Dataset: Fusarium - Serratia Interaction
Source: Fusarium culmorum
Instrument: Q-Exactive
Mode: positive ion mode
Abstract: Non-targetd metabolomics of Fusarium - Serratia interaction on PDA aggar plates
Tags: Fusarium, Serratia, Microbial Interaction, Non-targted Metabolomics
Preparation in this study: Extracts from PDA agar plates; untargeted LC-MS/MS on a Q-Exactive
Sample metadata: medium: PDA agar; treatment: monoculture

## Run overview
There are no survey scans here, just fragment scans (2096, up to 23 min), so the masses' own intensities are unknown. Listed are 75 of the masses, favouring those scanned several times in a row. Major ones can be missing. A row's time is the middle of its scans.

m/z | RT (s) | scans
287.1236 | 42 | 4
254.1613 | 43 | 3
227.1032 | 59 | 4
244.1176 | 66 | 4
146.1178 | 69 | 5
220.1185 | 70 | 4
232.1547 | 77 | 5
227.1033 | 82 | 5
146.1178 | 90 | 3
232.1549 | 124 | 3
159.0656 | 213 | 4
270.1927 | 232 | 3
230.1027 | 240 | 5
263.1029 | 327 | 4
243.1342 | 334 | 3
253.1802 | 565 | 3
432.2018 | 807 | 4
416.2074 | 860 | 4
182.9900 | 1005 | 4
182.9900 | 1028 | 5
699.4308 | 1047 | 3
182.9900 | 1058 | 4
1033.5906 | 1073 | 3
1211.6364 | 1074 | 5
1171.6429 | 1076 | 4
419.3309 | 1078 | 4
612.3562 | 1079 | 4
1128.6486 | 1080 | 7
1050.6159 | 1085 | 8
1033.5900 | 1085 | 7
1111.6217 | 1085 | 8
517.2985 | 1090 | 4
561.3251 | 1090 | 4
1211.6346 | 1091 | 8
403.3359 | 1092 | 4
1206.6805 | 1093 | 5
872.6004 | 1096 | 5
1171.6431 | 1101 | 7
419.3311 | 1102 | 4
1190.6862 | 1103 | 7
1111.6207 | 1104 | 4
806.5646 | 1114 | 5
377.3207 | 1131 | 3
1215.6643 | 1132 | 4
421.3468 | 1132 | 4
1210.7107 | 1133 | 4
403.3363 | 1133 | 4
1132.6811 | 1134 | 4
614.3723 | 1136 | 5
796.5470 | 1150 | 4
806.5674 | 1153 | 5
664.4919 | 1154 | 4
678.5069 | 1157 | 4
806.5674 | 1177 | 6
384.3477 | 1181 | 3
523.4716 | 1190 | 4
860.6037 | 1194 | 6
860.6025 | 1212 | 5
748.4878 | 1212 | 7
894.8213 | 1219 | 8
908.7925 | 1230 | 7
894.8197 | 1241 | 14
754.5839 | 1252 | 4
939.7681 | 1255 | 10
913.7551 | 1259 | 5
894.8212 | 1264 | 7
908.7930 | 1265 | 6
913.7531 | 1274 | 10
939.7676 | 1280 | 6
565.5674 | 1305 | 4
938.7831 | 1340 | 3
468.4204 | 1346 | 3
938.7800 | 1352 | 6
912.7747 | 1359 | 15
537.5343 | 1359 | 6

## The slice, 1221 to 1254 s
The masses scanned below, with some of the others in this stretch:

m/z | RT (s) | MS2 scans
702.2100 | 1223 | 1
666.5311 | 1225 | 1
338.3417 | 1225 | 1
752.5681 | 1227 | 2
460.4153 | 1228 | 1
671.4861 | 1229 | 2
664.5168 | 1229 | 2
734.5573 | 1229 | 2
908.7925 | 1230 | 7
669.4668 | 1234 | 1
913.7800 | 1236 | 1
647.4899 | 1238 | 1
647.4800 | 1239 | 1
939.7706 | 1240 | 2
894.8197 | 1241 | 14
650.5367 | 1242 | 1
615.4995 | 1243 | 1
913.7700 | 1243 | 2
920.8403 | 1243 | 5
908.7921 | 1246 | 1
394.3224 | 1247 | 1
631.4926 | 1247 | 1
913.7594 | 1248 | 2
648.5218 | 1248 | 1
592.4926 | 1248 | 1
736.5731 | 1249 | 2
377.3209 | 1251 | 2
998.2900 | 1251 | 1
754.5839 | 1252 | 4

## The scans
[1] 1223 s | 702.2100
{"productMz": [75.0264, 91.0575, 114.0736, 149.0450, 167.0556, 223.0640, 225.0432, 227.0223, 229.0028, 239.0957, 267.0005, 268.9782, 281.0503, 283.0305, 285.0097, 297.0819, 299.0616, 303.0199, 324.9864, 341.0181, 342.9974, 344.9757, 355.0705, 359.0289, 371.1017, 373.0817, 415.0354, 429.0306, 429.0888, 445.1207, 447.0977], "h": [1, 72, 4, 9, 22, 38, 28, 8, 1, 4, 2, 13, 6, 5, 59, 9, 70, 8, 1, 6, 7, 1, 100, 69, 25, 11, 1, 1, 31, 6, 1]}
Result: Likely siloxane background ion.

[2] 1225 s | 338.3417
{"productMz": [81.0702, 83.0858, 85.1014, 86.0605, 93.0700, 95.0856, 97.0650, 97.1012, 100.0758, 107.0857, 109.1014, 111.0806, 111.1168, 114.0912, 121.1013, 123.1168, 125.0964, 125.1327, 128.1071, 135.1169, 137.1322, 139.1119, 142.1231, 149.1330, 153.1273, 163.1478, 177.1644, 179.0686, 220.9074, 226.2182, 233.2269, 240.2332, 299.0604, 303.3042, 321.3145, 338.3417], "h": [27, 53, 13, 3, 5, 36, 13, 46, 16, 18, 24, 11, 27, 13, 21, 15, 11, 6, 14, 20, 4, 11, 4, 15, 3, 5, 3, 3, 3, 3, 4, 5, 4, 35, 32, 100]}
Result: Likely formula C22H43NO ([M+H]+, ion C22H44NO+). Likely class: Fatty Acyls.
Assigned peaks:
- 81.0702 C6H9+
- 83.0858 C6H11+
- 85.1014 C6H13+
- 86.0605 C4H8NO+
- 93.0700 C7H9+
- 95.0856 C7H11+
- 97.0650 C6H9O+
- 97.1012 C7H13+
- 100.0758 C5H10NO+
- 107.0857 C8H11+
- 109.1014 C8H13+
- 111.0806 C7H11O+
- 111.1168 C8H15+
- 114.0912 C6H12NO+
- 121.1013 C9H13+
- 123.1168 C9H15+
- 125.0964 C8H13O+
- 125.1327 C9H17+
- 128.1071 C7H14NO+
- 135.1169 C10H15+
- 137.1322 C10H17+
- 139.1119 C9H15O+
- 142.1231 C8H16NO+
- 149.1330 C11H17+
- 153.1273 C10H17O+
- 163.1478 C12H19+
- 177.1644 C13H21+
- 240.2332 C15H30NO+
- 303.3042 C22H39+
- 321.3145 C22H41O+
- 338.3417 C22H44NO+ (precursor)

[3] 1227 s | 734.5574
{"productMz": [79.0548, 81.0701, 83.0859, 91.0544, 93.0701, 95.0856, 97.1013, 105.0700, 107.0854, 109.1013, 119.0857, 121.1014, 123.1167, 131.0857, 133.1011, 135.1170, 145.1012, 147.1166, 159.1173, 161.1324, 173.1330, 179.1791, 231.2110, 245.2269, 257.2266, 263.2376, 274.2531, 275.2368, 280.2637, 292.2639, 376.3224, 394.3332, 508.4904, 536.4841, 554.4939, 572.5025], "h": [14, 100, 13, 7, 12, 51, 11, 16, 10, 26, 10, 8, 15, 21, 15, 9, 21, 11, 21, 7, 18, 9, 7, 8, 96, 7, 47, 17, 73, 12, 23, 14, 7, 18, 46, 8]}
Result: Probably HexCer 37:4;O3, C43H77NO9, as [M+H-H2O]+.
Assigned peaks:
- 79.0548 C6H7+
- 81.0701 C6H9+
- 83.0859 C6H11+
- 91.0544 C7H7+
- 93.0701 C7H9+
- 95.0856 C7H11+
- 97.1013 C7H13+
- 105.0700 C8H9+
- 107.0854 C8H11+
- 109.1013 C8H13+
- 119.0857 C9H11+
- 121.1014 C9H13+
- 123.1167 C9H15+
- 131.0857 C10H11+
- 133.1011 C10H13+
- 135.1170 C10H15+
- 145.1012 C11H13+
- 147.1166 C11H15+
- 159.1173 C12H15+
- 161.1324 C12H17+
- 173.1330 C13H17+
- 179.1791 C13H23+
- 231.2110 C17H27+
- 245.2269 C18H29+
- 257.2266 C19H29+
- 263.2376 C18H31O+
- 274.2531 C19H32N+
- 275.2368 C19H31O+
- 280.2637 C18H34NO+
- 292.2639 C19H34NO+
- 376.3224 C24H42NO2+
- 394.3332 C24H44NO3+
- 508.4904 C36H62N+
- 536.4841 C37H62NO+
- 554.4939 C37H64NO2+
- 572.5025 C37H66NO3+

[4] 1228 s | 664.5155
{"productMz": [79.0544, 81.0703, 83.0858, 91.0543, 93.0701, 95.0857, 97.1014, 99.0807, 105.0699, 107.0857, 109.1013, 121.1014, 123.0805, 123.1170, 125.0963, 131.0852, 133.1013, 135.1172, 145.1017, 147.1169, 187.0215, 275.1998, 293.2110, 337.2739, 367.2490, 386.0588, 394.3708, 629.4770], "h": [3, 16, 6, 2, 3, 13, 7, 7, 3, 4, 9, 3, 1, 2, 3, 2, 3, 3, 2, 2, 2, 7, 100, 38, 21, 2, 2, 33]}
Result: Ion formula probably C39H70NO7+.
Assigned peaks:
- 81.0703 C6H9+
- 83.0858 C6H11+
- 95.0857 C7H11+
- 97.1014 C7H13+
- 99.0807 C6H11O+
- 109.1013 C8H13+
- 275.1998 C18H27O2+
- 293.2110 C18H29O3+
- 337.2739 C21H37O3+
- 367.2490 C21H35O5+
- 629.4770 C39H65O6+

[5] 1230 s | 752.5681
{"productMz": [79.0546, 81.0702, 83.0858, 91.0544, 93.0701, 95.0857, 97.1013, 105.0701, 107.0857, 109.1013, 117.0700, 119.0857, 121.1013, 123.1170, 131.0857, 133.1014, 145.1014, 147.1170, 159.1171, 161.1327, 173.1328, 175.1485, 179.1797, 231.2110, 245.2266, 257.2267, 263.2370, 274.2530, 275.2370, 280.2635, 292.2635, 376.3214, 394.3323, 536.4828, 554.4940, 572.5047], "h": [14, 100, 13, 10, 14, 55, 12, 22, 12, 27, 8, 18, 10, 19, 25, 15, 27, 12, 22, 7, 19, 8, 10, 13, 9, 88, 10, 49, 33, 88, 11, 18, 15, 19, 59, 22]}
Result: Comes out with scan 3, and together they fit one molecule, C43H77NO9, as [M+H-H2O]+ there and [M+H]+ here. Probably HexCer 37:4;O3, C43H77NO9, as [M+H]+.
Assigned peaks:
- 79.0546 C6H7+
- 81.0702 C6H9+
- 83.0858 C6H11+
- 91.0544 C7H7+
- 93.0701 C7H9+
- 95.0857 C7H11+
- 97.1013 C7H13+
- 105.0701 C8H9+
- 107.0857 C8H11+
- 109.1013 C8H13+
- 117.0700 C9H9+
- 119.0857 C9H11+
- 121.1013 C9H13+
- 123.1170 C9H15+
- 131.0857 C10H11+
- 133.1014 C10H13+
- 145.1014 C11H13+
- 147.1170 C11H15+
- 159.1171 C12H15+
- 161.1327 C12H17+
- 173.1328 C13H17+
- 175.1485 C13H19+
- 179.1797 C13H23+
- 231.2110 C17H27+
- 245.2266 C18H29+
- 257.2267 C19H29+
- 263.2370 C18H31O+
- 274.2530 C19H32N+
- 275.2370 C19H31O+
- 280.2635 C18H34NO+
- 292.2635 C19H34NO+
- 376.3214 C24H42NO2+
- 394.3323 C24H44NO3+
- 554.4940 C37H64NO2+
- 572.5047 C37H66NO3+

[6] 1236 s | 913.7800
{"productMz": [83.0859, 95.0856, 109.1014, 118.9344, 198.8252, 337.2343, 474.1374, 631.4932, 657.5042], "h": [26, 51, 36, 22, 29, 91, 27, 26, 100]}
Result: Low-mass fragments fit 109.1014 C8H13+, 95.0856 C7H11+, 83.0859 C6H11+. No confident formula. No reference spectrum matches.

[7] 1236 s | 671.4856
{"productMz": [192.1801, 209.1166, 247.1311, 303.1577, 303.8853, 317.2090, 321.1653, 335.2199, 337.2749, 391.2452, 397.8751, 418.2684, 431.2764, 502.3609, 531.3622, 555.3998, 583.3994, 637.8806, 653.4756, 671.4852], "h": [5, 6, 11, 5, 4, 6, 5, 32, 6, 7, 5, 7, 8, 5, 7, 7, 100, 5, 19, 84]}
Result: Ion formula probably C39H68NaO7+. This ion alone may not settle the call.
Assigned peaks:
- 209.1166 C12H17O3+
- 247.1311 C13H20NaO3+
- 303.1577 C16H24NaO4+
- 317.2090 C18H30NaO3+
- 335.2199 C18H32NaO4+
- 337.2749 C21H37O3+
- 391.2452 C21H36NaO5+
- 431.2764 C24H40NaO5+
- 583.3994 C34H56NaO6+
- 653.4756 C39H66NaO6+
- 671.4852 C39H68NaO7+ (precursor)

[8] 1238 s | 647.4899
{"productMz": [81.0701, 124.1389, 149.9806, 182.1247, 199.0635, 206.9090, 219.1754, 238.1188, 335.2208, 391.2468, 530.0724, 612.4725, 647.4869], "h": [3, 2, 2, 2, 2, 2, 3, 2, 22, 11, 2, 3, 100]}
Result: Ion formula probably C39H67O7+. This ion alone may not settle the call.
Assigned peaks:
- 81.0701 C6H9+
- 219.1754 C15H23O+
- 335.2208 C20H31O4+
- 391.2468 C23H35O5+
- 612.4725 C39H64O5+•
- 647.4869 C39H67O7+ (precursor)

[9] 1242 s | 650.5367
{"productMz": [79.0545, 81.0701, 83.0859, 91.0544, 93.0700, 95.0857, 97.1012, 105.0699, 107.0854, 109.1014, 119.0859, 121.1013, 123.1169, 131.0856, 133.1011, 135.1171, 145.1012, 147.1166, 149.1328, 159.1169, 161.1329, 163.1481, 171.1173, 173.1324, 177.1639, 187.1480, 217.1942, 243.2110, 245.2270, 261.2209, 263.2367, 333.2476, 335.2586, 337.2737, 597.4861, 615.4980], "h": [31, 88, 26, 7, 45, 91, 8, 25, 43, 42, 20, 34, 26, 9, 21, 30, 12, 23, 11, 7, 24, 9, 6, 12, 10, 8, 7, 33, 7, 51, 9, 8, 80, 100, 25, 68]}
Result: Ion formula probably C39H72NO6+.
Assigned peaks:
- 79.0545 C6H7+
- 81.0701 C6H9+
- 83.0859 C6H11+
- 91.0544 C7H7+
- 93.0700 C7H9+
- 95.0857 C7H11+
- 97.1012 C7H13+
- 105.0699 C8H9+
- 107.0854 C8H11+
- 109.1014 C8H13+
- 119.0859 C9H11+
- 121.1013 C9H13+
- 123.1169 C9H15+
- 131.0856 C10H11+
- 133.1011 C10H13+
- 135.1171 C10H15+
- 145.1012 C11H13+
- 147.1166 C11H15+
- 149.1328 C11H17+
- 159.1169 C12H15+
- 161.1329 C12H17+
- 163.1481 C12H19+
- 171.1173 C13H15+
- 173.1324 C13H17+
- 177.1639 C13H21+
- 187.1480 C14H19+
- 243.2110 C18H27+
- 245.2270 C18H29+
- 261.2209 C18H29O+
- 263.2367 C18H31O+
- 335.2586 C21H35O3+
- 337.2737 C21H37O3+
- 597.4861 C39H65O4+
- 615.4980 C39H67O5+

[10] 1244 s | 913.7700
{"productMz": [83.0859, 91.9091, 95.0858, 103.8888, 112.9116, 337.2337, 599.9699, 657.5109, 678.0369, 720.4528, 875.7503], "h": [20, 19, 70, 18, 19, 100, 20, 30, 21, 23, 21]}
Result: Ion formula probably C57H102NO7+. The selected precursor is its M+1 isotope peak.

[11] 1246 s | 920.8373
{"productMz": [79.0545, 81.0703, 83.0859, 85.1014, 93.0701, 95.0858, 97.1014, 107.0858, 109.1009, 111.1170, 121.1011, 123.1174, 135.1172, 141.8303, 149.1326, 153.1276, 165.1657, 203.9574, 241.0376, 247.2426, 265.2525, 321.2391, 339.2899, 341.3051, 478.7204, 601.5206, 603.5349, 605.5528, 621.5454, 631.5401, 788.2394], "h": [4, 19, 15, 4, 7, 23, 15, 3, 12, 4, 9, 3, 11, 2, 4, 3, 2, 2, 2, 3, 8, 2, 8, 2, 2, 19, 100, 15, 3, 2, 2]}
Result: Low-mass fragments fit 135.1172 C10H15+, 121.1011 C9H13+, 109.1009 C8H13+, 97.1014 C7H13+, 95.0858 C7H11+, 93.0701 C7H9+, 83.0859 C6H11+, 81.0703 C6H9+. No confident formula. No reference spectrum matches.

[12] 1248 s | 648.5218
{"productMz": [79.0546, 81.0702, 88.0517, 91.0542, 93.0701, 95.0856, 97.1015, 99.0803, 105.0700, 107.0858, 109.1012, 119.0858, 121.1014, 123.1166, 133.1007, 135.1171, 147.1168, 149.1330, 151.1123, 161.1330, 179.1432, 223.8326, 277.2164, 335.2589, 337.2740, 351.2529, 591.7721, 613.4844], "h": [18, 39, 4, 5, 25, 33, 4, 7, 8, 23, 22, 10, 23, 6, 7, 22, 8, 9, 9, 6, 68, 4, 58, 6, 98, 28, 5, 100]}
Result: Ion formula probably C39H70NO6+.
Assigned peaks:
- 79.0546 C6H7+
- 81.0702 C6H9+
- 91.0542 C7H7+
- 93.0701 C7H9+
- 95.0856 C7H11+
- 97.1015 C7H13+
- 99.0803 C6H11O+
- 105.0700 C8H9+
- 107.0858 C8H11+
- 109.1012 C8H13+
- 119.0858 C9H11+
- 121.1014 C9H13+
- 123.1166 C9H15+
- 133.1007 C10H13+
- 135.1171 C10H15+
- 147.1168 C11H15+
- 149.1330 C11H17+
- 151.1123 C10H15O+
- 161.1330 C12H17+
- 179.1432 C12H19O+
- 277.2164 C18H29O2+
- 335.2589 C21H35O3+
- 337.2740 C21H37O3+
- 351.2529 C21H35O4+
- 613.4844 C39H65O5+

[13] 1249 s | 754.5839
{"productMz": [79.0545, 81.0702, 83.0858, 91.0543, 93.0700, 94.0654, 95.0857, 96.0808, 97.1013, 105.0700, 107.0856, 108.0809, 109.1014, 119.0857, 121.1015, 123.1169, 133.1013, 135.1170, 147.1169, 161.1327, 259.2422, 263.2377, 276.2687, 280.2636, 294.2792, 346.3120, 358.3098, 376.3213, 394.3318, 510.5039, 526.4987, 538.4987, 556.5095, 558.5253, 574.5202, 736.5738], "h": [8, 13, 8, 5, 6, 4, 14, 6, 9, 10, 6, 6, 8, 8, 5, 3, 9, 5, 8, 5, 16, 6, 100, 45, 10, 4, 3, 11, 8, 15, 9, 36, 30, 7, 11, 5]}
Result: Likely formula C43H79NO9 ([M+H]+, ion C43H80NO9+).
Assigned peaks:
- 79.0545 C6H7+
- 81.0702 C6H9+
- 83.0858 C6H11+
- 91.0543 C7H7+
- 93.0700 C7H9+
- 94.0654 C6H8N+
- 95.0857 C7H11+
- 96.0808 C6H10N+
- 97.1013 C7H13+
- 105.0700 C8H9+
- 107.0856 C8H11+
- 108.0809 C7H10N+
- 109.1014 C8H13+
- 119.0857 C9H11+
- 121.1015 C9H13+
- 133.1013 C10H13+
- 135.1170 C10H15+
- 147.1169 C11H15+
- 161.1327 C12H17+
- 259.2422 C19H31+
- 263.2377 C18H31O+
- 276.2687 C19H34N+
- 280.2636 C18H34NO+
- 294.2792 C19H36NO+
- 376.3213 C24H42NO2+
- 394.3318 C24H44NO3+
- 510.5039 C36H64N+
- 526.4987 C36H64NO+
- 556.5095 C37H66NO2+
- 558.5253 C37H68NO2+
- 574.5202 C37H68NO3+
- 736.5738 C43H78NO8+

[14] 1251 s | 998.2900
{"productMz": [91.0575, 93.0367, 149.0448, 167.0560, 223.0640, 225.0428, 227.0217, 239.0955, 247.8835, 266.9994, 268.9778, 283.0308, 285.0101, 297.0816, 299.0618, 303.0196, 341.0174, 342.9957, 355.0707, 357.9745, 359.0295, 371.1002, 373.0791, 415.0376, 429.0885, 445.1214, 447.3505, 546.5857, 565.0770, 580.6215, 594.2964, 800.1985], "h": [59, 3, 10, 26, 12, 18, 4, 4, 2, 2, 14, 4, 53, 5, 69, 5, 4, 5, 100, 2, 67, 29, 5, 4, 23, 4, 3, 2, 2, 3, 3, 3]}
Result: Likely siloxane background ion.

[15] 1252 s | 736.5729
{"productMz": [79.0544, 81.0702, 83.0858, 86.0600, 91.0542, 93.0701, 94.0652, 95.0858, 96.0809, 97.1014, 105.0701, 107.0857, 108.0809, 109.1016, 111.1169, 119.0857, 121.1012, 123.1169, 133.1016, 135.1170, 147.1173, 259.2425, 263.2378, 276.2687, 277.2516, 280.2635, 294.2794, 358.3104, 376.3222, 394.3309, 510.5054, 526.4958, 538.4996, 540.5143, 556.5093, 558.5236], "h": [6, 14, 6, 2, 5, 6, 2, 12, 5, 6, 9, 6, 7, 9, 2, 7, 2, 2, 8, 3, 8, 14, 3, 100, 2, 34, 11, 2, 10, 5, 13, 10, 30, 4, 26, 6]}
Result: Appears at about the same time as scan 13, and the two masses fit one molecule, C43H79NO9, as [M+H]+ there and [M+H-H2O]+ here. So this ion is probably C43H78NO8+.
Assigned peaks:
- 79.0544 C6H7+
- 81.0702 C6H9+
- 83.0858 C6H11+
- 91.0542 C7H7+
- 93.0701 C7H9+
- 95.0858 C7H11+
- 96.0809 C6H10N+
- 97.1014 C7H13+
- 105.0701 C8H9+
- 107.0857 C8H11+
- 108.0809 C7H10N+
- 109.1016 C8H13+
- 119.0857 C9H11+
- 133.1016 C10H13+
- 147.1173 C11H15+
- 259.2425 C19H31+
- 276.2687 C19H34N+
- 280.2635 C18H34NO+
- 294.2794 C19H36NO+
- 376.3222 C24H42NO2+
- 394.3309 C24H44NO3+
- 510.5054 C36H64N+
- 538.4996 C37H64NO+
- 540.5143 C37H66NO+
- 556.5093 C37H66NO2+
- 558.5236 C37H68NO2+

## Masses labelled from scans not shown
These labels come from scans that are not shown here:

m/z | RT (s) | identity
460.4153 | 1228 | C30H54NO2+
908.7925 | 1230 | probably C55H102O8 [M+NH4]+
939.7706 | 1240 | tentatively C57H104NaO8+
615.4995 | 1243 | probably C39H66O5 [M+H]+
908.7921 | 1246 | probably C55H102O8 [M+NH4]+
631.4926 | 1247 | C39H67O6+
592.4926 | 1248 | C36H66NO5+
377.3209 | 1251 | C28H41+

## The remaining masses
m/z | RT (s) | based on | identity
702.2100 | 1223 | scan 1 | probably a siloxane background ion
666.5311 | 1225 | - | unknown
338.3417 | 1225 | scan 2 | probably C22H43NO [M+H]+
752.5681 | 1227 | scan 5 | likely HexCer 37:4;O3, C43H77NO9 [M+H]+
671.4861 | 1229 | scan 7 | tentatively C39H68NaO7+
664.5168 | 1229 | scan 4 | tentatively C39H70NO7+
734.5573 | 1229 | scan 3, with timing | probably [M+H-H2O]+ of the molecule that gives 752.5681 (likely HexCer 37:4;O3)
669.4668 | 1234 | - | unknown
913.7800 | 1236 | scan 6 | unknown
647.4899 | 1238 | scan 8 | tentatively C39H67O7+
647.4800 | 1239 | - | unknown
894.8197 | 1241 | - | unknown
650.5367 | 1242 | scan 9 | tentatively C39H72NO6+
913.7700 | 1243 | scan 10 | perhaps an isotope peak of C57H102NO7+
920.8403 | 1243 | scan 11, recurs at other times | unknown (perhaps background, or a peak's tail)
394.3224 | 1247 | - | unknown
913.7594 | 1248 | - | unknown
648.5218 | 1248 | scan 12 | tentatively C39H70NO6+
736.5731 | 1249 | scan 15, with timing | probably [M+H-H2O]+ of the molecule that gives 754.5839 (C43H79NO9)
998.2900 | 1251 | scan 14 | probably a siloxane background ion
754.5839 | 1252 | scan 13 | probably C43H79NO9 [M+H]+

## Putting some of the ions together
- At 1227 s, 2 masses probably come from one molecule, likely HexCer 37:4;O3 (C43H77NO9): 752.5681 [M+H]+ and 734.5573 [M+H-H2O]+.
- At 1252 s, 2 masses probably come from one molecule, C43H79NO9: 754.5839 [M+H]+ and 736.5731 [M+H-H2O]+.